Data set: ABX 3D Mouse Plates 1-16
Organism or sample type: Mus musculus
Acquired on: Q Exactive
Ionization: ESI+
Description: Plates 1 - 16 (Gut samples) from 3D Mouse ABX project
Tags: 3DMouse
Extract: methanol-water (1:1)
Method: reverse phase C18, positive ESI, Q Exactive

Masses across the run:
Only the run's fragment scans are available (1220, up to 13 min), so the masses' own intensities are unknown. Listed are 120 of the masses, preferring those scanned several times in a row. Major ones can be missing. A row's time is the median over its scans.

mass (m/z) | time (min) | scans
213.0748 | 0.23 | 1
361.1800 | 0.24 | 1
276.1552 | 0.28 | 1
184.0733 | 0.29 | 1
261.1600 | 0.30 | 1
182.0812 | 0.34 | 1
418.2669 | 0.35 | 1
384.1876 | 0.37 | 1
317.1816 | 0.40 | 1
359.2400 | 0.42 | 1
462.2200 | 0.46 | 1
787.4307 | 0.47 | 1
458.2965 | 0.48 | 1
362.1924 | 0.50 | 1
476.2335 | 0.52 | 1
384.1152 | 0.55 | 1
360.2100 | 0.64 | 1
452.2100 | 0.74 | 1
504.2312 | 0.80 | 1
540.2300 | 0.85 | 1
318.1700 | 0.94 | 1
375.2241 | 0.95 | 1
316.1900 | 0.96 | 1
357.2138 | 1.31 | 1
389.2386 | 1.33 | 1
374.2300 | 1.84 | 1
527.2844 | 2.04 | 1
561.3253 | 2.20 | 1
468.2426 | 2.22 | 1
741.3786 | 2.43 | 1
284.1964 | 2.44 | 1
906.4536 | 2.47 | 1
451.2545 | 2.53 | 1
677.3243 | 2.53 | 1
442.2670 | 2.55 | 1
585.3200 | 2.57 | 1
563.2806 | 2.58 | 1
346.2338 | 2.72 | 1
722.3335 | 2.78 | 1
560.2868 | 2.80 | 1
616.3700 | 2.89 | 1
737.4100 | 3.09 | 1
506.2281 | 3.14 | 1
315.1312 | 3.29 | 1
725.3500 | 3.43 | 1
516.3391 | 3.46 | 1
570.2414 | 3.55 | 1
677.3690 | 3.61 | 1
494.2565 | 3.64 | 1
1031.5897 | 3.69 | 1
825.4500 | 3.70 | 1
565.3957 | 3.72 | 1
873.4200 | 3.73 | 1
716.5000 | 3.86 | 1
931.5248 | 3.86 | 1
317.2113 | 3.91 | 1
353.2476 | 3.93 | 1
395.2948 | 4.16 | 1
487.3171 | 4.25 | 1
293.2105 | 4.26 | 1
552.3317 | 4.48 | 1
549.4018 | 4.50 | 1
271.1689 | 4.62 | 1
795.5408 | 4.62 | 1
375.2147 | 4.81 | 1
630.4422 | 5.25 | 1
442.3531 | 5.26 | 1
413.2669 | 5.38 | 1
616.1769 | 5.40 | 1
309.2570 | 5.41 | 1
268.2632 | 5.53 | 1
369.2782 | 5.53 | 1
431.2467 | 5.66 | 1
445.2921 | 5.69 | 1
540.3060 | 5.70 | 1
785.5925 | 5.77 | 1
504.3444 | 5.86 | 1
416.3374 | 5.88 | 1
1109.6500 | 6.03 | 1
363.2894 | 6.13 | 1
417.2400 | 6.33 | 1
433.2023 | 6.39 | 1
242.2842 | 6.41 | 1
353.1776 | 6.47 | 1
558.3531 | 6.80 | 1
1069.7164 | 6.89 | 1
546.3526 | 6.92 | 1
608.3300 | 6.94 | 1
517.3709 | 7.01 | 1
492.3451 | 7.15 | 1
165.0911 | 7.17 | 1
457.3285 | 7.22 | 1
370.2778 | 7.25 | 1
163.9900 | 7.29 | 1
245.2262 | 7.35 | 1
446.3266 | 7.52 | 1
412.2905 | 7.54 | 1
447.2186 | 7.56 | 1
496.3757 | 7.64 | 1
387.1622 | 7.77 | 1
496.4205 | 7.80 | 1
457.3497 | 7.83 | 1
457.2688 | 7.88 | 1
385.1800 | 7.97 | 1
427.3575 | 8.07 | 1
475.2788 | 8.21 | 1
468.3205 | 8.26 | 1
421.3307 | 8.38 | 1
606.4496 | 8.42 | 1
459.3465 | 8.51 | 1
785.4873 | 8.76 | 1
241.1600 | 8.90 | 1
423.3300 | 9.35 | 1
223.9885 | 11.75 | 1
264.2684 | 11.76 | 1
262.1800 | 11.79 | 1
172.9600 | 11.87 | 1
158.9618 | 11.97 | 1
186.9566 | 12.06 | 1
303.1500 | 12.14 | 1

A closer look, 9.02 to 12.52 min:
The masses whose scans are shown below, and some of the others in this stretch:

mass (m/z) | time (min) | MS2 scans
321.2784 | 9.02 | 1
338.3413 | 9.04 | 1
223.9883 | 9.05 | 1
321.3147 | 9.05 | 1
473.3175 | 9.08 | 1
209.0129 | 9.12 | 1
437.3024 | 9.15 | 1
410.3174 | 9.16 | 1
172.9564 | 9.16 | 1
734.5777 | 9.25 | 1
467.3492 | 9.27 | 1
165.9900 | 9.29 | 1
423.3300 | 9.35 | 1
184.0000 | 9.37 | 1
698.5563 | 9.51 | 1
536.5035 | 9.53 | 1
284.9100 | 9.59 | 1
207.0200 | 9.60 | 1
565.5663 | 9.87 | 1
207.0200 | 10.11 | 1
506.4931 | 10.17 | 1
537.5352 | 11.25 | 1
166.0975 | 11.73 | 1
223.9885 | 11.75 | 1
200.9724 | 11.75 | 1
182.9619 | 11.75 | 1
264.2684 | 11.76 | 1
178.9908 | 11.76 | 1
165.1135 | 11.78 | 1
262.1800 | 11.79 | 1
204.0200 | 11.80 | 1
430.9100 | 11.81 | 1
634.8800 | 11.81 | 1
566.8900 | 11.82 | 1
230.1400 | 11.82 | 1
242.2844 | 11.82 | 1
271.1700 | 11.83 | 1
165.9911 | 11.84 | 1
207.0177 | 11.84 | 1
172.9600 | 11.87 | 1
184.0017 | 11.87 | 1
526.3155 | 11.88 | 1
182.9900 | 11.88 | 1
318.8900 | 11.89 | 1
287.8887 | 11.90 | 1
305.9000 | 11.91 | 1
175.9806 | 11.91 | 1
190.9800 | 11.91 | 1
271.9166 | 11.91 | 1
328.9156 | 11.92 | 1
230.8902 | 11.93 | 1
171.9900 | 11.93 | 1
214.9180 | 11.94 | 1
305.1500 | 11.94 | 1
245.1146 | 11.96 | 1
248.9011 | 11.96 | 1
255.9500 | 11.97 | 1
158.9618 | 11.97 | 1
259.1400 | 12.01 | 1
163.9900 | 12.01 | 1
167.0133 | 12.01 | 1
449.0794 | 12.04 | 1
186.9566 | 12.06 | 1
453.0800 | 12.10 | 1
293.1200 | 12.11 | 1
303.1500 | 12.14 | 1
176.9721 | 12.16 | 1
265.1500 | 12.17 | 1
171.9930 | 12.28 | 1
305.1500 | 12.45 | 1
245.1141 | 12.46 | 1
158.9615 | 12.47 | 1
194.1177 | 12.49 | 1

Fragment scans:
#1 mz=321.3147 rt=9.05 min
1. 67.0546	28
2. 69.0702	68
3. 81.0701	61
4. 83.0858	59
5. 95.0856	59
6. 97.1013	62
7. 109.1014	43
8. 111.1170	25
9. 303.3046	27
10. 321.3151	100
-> Composition C22H41O+; not identified further.
Fragment ions:
m/z 321.3151 C22H41O+ precursor
m/z 303.3046 C22H39+ loss of H2O
m/z 111.1170 C8H15+
m/z 109.1014 C8H13+
m/z 97.1013 C7H13+
m/z 95.0856 C7H11+
m/z 83.0858 C6H11+
m/z 81.0701 C6H9+
m/z 69.0702 C5H9+
m/z 67.0546 C5H7+

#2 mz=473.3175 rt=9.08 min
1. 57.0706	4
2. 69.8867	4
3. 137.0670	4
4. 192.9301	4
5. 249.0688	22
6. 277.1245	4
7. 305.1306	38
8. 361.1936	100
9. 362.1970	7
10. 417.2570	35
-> Ion C29H46O3P+, likely [M+H]+ of C29H45O3P; structure open.
Fragment ions:
m/z 417.2570 C25H38O3P+ loss of C4H8
m/z 361.1936 C21H30O3P+
m/z 305.1306 C17H22O3P+
m/z 57.0706 C4H9+
Candidates for C29H45O3P [M+H]+, with the chance of each:
CC(C)(C)c1ccc(OP(C)(=O)Oc2ccc(C(C)(C)C)cc2C(C)(C)C)c(C(C)(C)C)c1 (0.25)
bis(2,4-ditert-butylphenyl) methyl phosphite, COP(Oc1ccc(C(C)(C)C)cc1C(C)(C)C)Oc1ccc(C(C)(C)C)cc1C(C)(C)C (0.14)
Cc1cc(C(C)(C)C)c(OP(O)Oc2ccc(C(C)(C)C)cc2C(C)(C)C)c(C(C)(C)C)c1 (0.11)
none of these (0.50)

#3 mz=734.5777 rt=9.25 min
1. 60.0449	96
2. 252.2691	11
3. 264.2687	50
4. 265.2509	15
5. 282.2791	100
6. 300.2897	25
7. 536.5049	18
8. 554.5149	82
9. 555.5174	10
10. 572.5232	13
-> Ion C40H80NO10+, likely [M+H]+ of C40H79NO10; structure open.
Fragment ions:
m/z 554.5149 C34H68NO4+
m/z 536.5049 C34H66NO3+
m/z 300.2897 C18H38NO2+
m/z 282.2791 C18H36NO+
m/z 264.2687 C18H34N+
m/z 252.2691 C17H34N+
m/z 60.0449 C2H6NO+

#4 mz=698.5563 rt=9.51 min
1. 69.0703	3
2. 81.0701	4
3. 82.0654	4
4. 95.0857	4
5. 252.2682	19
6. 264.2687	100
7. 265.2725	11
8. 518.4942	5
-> Level 3: HexCer 18:1;O2/16:1 | C40H75NO8 | [M+H]+.
Fragment ions:
m/z 518.4942 C34H64NO2+
m/z 264.2687 C18H34N+
m/z 252.2682 C17H34N+

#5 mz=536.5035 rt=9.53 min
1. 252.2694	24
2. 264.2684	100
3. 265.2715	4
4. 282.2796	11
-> Cer 18:1;O2/16:1, C34H65NO3, [M+H]+; ceramide by its class-specific fragments.
Fragment ions:
m/z 282.2796 C18H36NO+
m/z 264.2684 C18H34N+
m/z 252.2694 C17H34N+

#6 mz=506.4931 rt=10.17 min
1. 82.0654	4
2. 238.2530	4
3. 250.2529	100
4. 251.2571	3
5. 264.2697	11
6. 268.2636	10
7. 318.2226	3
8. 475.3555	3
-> Ion C33H64NO2+, likely [M+H-H2O]+ of C33H65NO3; structure open.
Fragment ions:
m/z 268.2636 C17H34NO+
m/z 264.2697 C18H34N+
m/z 250.2529 C17H32N+
m/z 82.0654 C5H8N+

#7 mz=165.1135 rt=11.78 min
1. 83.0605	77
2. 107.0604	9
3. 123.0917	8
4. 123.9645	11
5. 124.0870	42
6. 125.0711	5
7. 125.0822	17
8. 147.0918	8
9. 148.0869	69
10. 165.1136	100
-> Composition C8H13N4+; not identified further.
Fragment ions:
m/z 165.1136 C8H13N4+ precursor
m/z 148.0869 C8H10N3+ loss of NH3
m/z 125.0822 C5H9N4+ loss of C3H4
m/z 124.0870 C6H10N3+ loss of C2H3N
m/z 123.0917 C7H11N2+ loss of CH2N2
m/z 107.0604 C6H7N2+ loss of C2H6N2
m/z 83.0605 C4H7N2+ loss of C4H6N2

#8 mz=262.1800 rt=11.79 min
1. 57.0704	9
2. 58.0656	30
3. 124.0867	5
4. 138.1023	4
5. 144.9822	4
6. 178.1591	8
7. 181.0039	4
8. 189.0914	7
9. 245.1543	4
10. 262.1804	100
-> Composition C16H24NO2+; not identified further.
Fragment ions:
m/z 262.1804 C16H24NO2+ precursor
m/z 245.1543 C16H21O2+ loss of NH3
m/z 189.0914 C12H13O2+ loss of C4H11N
m/z 178.1591 C12H20N+ loss of C4H4O2
m/z 58.0656 C3H8N+
m/z 57.0704 C4H9+

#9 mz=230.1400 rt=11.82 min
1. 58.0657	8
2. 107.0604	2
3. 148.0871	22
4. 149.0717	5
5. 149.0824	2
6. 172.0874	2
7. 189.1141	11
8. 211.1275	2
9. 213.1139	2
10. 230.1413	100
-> Composition C12H16N5+; not identified further.
Fragment ions:
m/z 230.1413 C12H16N5+ precursor
m/z 213.1139 C12H13N4+ loss of NH3
m/z 189.1141 C10H13N4+ loss of C2H3N
m/z 172.0874 C10H10N3+ loss of C2H6N2
m/z 149.0824 C7H9N4+ loss of C5H7N
m/z 148.0871 C8H10N3+ loss of C4H6N2
m/z 107.0604 C6H7N2+
m/z 58.0657 C3H8N+

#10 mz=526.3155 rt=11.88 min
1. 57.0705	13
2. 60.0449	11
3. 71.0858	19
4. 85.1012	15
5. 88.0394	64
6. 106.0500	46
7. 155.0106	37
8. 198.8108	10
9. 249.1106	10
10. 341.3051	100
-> A weak lead: LPS 18:0, C24H48NO9P, [M+H]+.
Fragment ions:
m/z 341.3051 C21H41O3+
m/z 155.0106 C3H8O5P+
m/z 106.0500 C3H8NO3+
m/z 88.0394 C3H6NO2+
m/z 85.1012 C6H13+
m/z 71.0858 C5H11+
m/z 60.0449 C2H6NO+
m/z 57.0705 C4H9+

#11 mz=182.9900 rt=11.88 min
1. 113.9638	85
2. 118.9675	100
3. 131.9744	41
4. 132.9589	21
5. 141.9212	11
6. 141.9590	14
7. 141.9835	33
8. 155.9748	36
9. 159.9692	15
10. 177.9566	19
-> Reads as inorganic or metal-containing ion.

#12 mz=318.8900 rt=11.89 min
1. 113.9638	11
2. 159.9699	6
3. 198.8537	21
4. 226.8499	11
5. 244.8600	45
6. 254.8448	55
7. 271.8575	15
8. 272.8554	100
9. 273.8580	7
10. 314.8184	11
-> Reads as inorganic or metal-containing ion.

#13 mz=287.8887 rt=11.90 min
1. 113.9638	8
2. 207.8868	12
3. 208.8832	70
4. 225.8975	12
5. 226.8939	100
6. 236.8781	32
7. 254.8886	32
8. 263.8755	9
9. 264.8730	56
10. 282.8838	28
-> Reads as inorganic or metal-containing ion.

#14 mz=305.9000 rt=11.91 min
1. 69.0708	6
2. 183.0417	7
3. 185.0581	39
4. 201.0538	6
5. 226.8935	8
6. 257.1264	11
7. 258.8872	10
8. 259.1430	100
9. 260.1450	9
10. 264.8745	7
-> Reads as inorganic or metal-containing ion. This scan alone may not settle the call.

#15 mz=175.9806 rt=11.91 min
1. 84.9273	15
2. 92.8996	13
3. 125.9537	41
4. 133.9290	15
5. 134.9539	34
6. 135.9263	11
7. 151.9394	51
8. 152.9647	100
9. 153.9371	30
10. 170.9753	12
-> Reads as inorganic or metal-containing ion.

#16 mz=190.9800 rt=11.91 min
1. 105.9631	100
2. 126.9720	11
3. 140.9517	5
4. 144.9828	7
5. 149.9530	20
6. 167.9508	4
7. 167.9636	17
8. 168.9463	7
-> Reads as inorganic or metal-containing ion.

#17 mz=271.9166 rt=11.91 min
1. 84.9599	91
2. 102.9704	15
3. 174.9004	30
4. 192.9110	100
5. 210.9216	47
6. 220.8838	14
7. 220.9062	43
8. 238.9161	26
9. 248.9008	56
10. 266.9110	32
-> Reads as inorganic or metal-containing ion.

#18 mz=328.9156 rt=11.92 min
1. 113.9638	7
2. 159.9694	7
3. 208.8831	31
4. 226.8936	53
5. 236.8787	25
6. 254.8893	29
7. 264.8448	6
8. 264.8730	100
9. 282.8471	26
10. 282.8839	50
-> Reads as inorganic or metal-containing ion.

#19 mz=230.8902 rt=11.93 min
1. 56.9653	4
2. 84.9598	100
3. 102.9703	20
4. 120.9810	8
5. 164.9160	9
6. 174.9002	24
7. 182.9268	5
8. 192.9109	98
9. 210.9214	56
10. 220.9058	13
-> Reads as inorganic or metal-containing ion.

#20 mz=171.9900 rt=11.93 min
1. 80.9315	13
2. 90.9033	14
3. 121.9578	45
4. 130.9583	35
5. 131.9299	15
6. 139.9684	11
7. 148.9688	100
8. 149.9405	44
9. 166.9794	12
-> Reads as inorganic or metal-containing ion.

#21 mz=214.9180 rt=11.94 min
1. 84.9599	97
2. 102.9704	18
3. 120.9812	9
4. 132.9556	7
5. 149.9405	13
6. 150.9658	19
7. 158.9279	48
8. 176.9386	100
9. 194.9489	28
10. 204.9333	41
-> Reads as inorganic or metal-containing ion.

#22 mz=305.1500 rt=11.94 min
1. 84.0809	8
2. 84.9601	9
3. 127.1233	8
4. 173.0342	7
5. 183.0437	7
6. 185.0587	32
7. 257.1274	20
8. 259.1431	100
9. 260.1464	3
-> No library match. Formula: undetermined. Low-mass fragments fit 127.1233 C7H15N2+, 84.0809 C5H10N+.

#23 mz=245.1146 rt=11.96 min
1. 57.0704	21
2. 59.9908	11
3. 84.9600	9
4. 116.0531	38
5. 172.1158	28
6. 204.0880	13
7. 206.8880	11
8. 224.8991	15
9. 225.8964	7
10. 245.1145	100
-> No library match. Formula: undetermined. Low-mass fragments fit 57.0704 C4H9+.

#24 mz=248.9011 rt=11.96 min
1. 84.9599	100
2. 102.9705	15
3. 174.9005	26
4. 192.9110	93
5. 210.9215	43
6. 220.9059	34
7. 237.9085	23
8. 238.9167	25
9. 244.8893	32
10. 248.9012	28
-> Reads as inorganic or metal-containing ion.

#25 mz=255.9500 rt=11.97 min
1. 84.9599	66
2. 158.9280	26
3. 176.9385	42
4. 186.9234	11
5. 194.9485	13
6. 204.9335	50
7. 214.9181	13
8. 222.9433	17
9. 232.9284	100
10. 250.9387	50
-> Reads as inorganic or metal-containing ion.

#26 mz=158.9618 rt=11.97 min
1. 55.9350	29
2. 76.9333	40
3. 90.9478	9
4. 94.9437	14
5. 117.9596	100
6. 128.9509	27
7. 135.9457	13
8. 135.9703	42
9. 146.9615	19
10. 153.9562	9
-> Reads as salt cluster ion.

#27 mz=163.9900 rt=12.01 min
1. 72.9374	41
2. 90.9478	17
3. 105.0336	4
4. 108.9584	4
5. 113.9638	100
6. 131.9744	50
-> Reads as inorganic or metal-containing ion.

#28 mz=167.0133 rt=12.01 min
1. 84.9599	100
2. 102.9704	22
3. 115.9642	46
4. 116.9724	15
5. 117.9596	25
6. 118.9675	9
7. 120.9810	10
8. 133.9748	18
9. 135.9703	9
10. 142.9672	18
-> Reads as inorganic or metal-containing ion.

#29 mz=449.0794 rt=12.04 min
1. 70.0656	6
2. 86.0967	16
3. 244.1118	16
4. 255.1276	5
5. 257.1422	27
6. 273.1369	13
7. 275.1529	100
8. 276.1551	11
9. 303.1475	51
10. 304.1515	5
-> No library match. Formula: undetermined. Low-mass fragments fit 86.0967 C5H12N+, 70.0656 C4H8N+. Commonly read as 86.0967 (leucine or isoleucine immonium), though other structures fit.

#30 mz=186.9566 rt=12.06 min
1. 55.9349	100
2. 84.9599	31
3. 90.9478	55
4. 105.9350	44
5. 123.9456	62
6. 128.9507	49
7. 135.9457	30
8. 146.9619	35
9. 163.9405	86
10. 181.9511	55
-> Reads as inorganic or metal-containing ion.

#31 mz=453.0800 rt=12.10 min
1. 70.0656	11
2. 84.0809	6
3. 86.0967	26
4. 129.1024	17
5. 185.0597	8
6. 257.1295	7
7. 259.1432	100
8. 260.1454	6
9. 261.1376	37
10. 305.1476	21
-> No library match. Formula: undetermined. Low-mass fragments fit 86.0967 C5H12N+, 84.0809 C5H10N+, 70.0656 C4H8N+. Commonly read as 86.0967 (leucine or isoleucine immonium), though other structures fit.

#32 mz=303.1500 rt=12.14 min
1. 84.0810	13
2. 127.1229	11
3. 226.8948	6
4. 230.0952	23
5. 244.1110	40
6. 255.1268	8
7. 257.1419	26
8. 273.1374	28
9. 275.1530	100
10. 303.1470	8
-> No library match. Formula: undetermined. Low-mass fragments fit 127.1229 C7H15N2+, 84.0810 C5H10N+.

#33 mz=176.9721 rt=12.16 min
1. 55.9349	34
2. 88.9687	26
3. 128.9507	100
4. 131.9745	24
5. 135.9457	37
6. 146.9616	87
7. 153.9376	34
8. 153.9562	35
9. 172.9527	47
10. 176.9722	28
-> Reads as inorganic or metal-containing ion.

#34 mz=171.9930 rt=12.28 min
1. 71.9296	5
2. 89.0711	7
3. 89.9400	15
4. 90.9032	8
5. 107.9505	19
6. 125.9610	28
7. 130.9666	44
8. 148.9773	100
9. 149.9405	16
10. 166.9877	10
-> Reads as inorganic or metal-containing ion.

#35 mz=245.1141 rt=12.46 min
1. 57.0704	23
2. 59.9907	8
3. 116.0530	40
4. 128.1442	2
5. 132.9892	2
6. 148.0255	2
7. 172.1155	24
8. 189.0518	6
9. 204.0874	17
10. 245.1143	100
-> Ion formula probably C11H21N2S2+.
Fragment ions:
m/z 245.1143 C11H21N2S2+ precursor
m/z 204.0874 C9H18NS2+ loss of C2H3N
m/z 189.0518 C7H13N2S2+ loss of C4H8
m/z 172.1155 C9H18NS+ loss of C2H3NS
m/z 148.0255 C5H10NS2+ loss of C6H11N
m/z 132.9892 C3H5N2S2+
m/z 128.1442 C8H18N+
m/z 116.0530 C5H10NS+
m/z 59.9907 CH2NS+
m/z 57.0704 C4H9+

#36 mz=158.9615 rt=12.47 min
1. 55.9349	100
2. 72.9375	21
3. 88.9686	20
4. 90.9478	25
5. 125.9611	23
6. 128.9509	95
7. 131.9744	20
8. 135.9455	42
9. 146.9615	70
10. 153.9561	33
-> Reads as salt cluster ion.

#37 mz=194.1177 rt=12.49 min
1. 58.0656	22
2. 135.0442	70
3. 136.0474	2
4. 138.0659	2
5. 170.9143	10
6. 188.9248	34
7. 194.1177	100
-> Tentatively (4-carboxyphenyl)methyl-trimethylazanium, C[N+](C)(C)Cc1ccc(C(=O)O)cc1 or a related isomer (C11H16NO2, [M]+). Likely class: Benzene and substituted derivatives.
Fragment ions:
m/z 194.1177 C11H16NO2+ precursor
m/z 135.0442 C8H7O2+ loss of C3H9N
m/z 58.0656 C3H8N+
Candidates for C11H16NO2 [M]+, with the chance of each:
(4-carboxyphenyl)methyl-trimethylazanium, C[N+](C)(C)Cc1ccc(C(=O)O)cc1 (0.39)
(3-carboxyphenyl)methyl-trimethylazanium, C[N+](C)(C)Cc1cccc(C(=O)O)c1 (0.03)
none of these (0.58)

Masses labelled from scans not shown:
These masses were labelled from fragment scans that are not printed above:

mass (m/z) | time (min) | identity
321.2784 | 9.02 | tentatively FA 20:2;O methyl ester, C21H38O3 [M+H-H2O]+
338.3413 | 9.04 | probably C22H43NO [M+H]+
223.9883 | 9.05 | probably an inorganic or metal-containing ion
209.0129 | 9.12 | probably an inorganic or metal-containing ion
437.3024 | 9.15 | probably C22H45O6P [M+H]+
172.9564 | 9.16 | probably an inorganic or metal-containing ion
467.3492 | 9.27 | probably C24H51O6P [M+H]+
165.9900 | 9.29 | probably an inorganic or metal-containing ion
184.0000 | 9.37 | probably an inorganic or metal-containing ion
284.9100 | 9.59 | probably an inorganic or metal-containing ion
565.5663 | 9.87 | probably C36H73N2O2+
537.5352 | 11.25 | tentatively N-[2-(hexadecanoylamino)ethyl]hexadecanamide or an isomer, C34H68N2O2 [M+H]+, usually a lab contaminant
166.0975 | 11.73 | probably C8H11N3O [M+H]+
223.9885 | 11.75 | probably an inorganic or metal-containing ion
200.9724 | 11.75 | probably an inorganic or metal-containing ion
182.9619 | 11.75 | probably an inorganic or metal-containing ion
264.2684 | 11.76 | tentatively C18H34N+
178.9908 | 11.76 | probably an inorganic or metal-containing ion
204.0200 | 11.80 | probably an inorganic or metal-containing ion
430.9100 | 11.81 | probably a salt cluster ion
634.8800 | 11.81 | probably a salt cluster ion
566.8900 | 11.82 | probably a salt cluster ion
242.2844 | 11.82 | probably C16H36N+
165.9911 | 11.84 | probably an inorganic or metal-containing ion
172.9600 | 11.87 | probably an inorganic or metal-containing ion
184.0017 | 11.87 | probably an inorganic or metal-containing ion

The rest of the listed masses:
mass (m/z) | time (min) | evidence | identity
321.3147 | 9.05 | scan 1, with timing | probably [M+H-NH3]+ of the molecule that gives 338.3413 (C22H43NO)
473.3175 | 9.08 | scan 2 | probably C29H45O3P [M+H]+
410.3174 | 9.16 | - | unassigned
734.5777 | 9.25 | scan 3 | probably C40H79NO10 [M+H]+
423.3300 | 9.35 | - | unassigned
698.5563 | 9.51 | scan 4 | HexCer 18:1;O2/16:1, C40H75NO8 [M+H]+
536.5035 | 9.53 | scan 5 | Cer 18:1;O2/16:1, C34H65NO3 [M+H]+
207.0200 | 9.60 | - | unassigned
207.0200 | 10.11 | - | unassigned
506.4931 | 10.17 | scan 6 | probably C33H65NO3 [M+H-H2O]+
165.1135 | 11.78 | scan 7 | C8H13N4+
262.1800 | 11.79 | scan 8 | C16H24NO2+
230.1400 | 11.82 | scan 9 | C12H16N5+
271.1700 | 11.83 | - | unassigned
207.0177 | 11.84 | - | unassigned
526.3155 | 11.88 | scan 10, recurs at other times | tentatively LPS 18:0, C24H48NO9P [M+H]+ (perhaps background, or a peak's tail)
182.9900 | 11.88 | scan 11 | probably an inorganic or metal-containing ion
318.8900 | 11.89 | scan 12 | probably an inorganic or metal-containing ion
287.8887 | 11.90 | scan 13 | probably an inorganic or metal-containing ion
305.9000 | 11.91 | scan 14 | probably an inorganic or metal-containing ion
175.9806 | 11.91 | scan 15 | probably an inorganic or metal-containing ion
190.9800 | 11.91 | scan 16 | probably an inorganic or metal-containing ion
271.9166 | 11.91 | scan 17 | probably an inorganic or metal-containing ion
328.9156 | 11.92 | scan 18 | probably an inorganic or metal-containing ion
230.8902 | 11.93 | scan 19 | probably an inorganic or metal-containing ion
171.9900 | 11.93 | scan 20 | probably an inorganic or metal-containing ion
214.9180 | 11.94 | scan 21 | probably an inorganic or metal-containing ion
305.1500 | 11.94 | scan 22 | unassigned
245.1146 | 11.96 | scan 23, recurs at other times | unassigned (perhaps background, or a peak's tail)
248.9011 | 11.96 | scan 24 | probably an inorganic or metal-containing ion
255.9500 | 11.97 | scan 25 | probably an inorganic or metal-containing ion
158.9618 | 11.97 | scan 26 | probably a salt cluster ion
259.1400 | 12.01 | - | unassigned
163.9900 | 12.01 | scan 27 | probably an inorganic or metal-containing ion
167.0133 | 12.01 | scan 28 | probably an inorganic or metal-containing ion
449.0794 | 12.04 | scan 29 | unassigned
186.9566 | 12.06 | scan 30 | probably an inorganic or metal-containing ion
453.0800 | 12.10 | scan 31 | unassigned
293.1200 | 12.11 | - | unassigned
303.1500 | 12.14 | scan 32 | unassigned
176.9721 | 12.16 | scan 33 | probably an inorganic or metal-containing ion
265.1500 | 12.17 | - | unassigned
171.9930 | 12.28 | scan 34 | probably an inorganic or metal-containing ion
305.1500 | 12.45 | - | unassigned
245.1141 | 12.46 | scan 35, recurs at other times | tentatively C11H21N2S2+ (perhaps background, or a peak's tail)
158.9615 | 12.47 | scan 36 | probably a salt cluster ion
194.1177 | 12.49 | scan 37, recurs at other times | tentatively (4-carboxyphenyl)methyl-trimethylazanium or an isomer, C11H16NO2 [M]+, usually a lab contaminant (perhaps background, or a peak's tail)

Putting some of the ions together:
- At 9.04 min, 2 masses probably come from one molecule, C22H43NO: 338.3413 [M+H]+ and 321.3147 [M+H-NH3]+.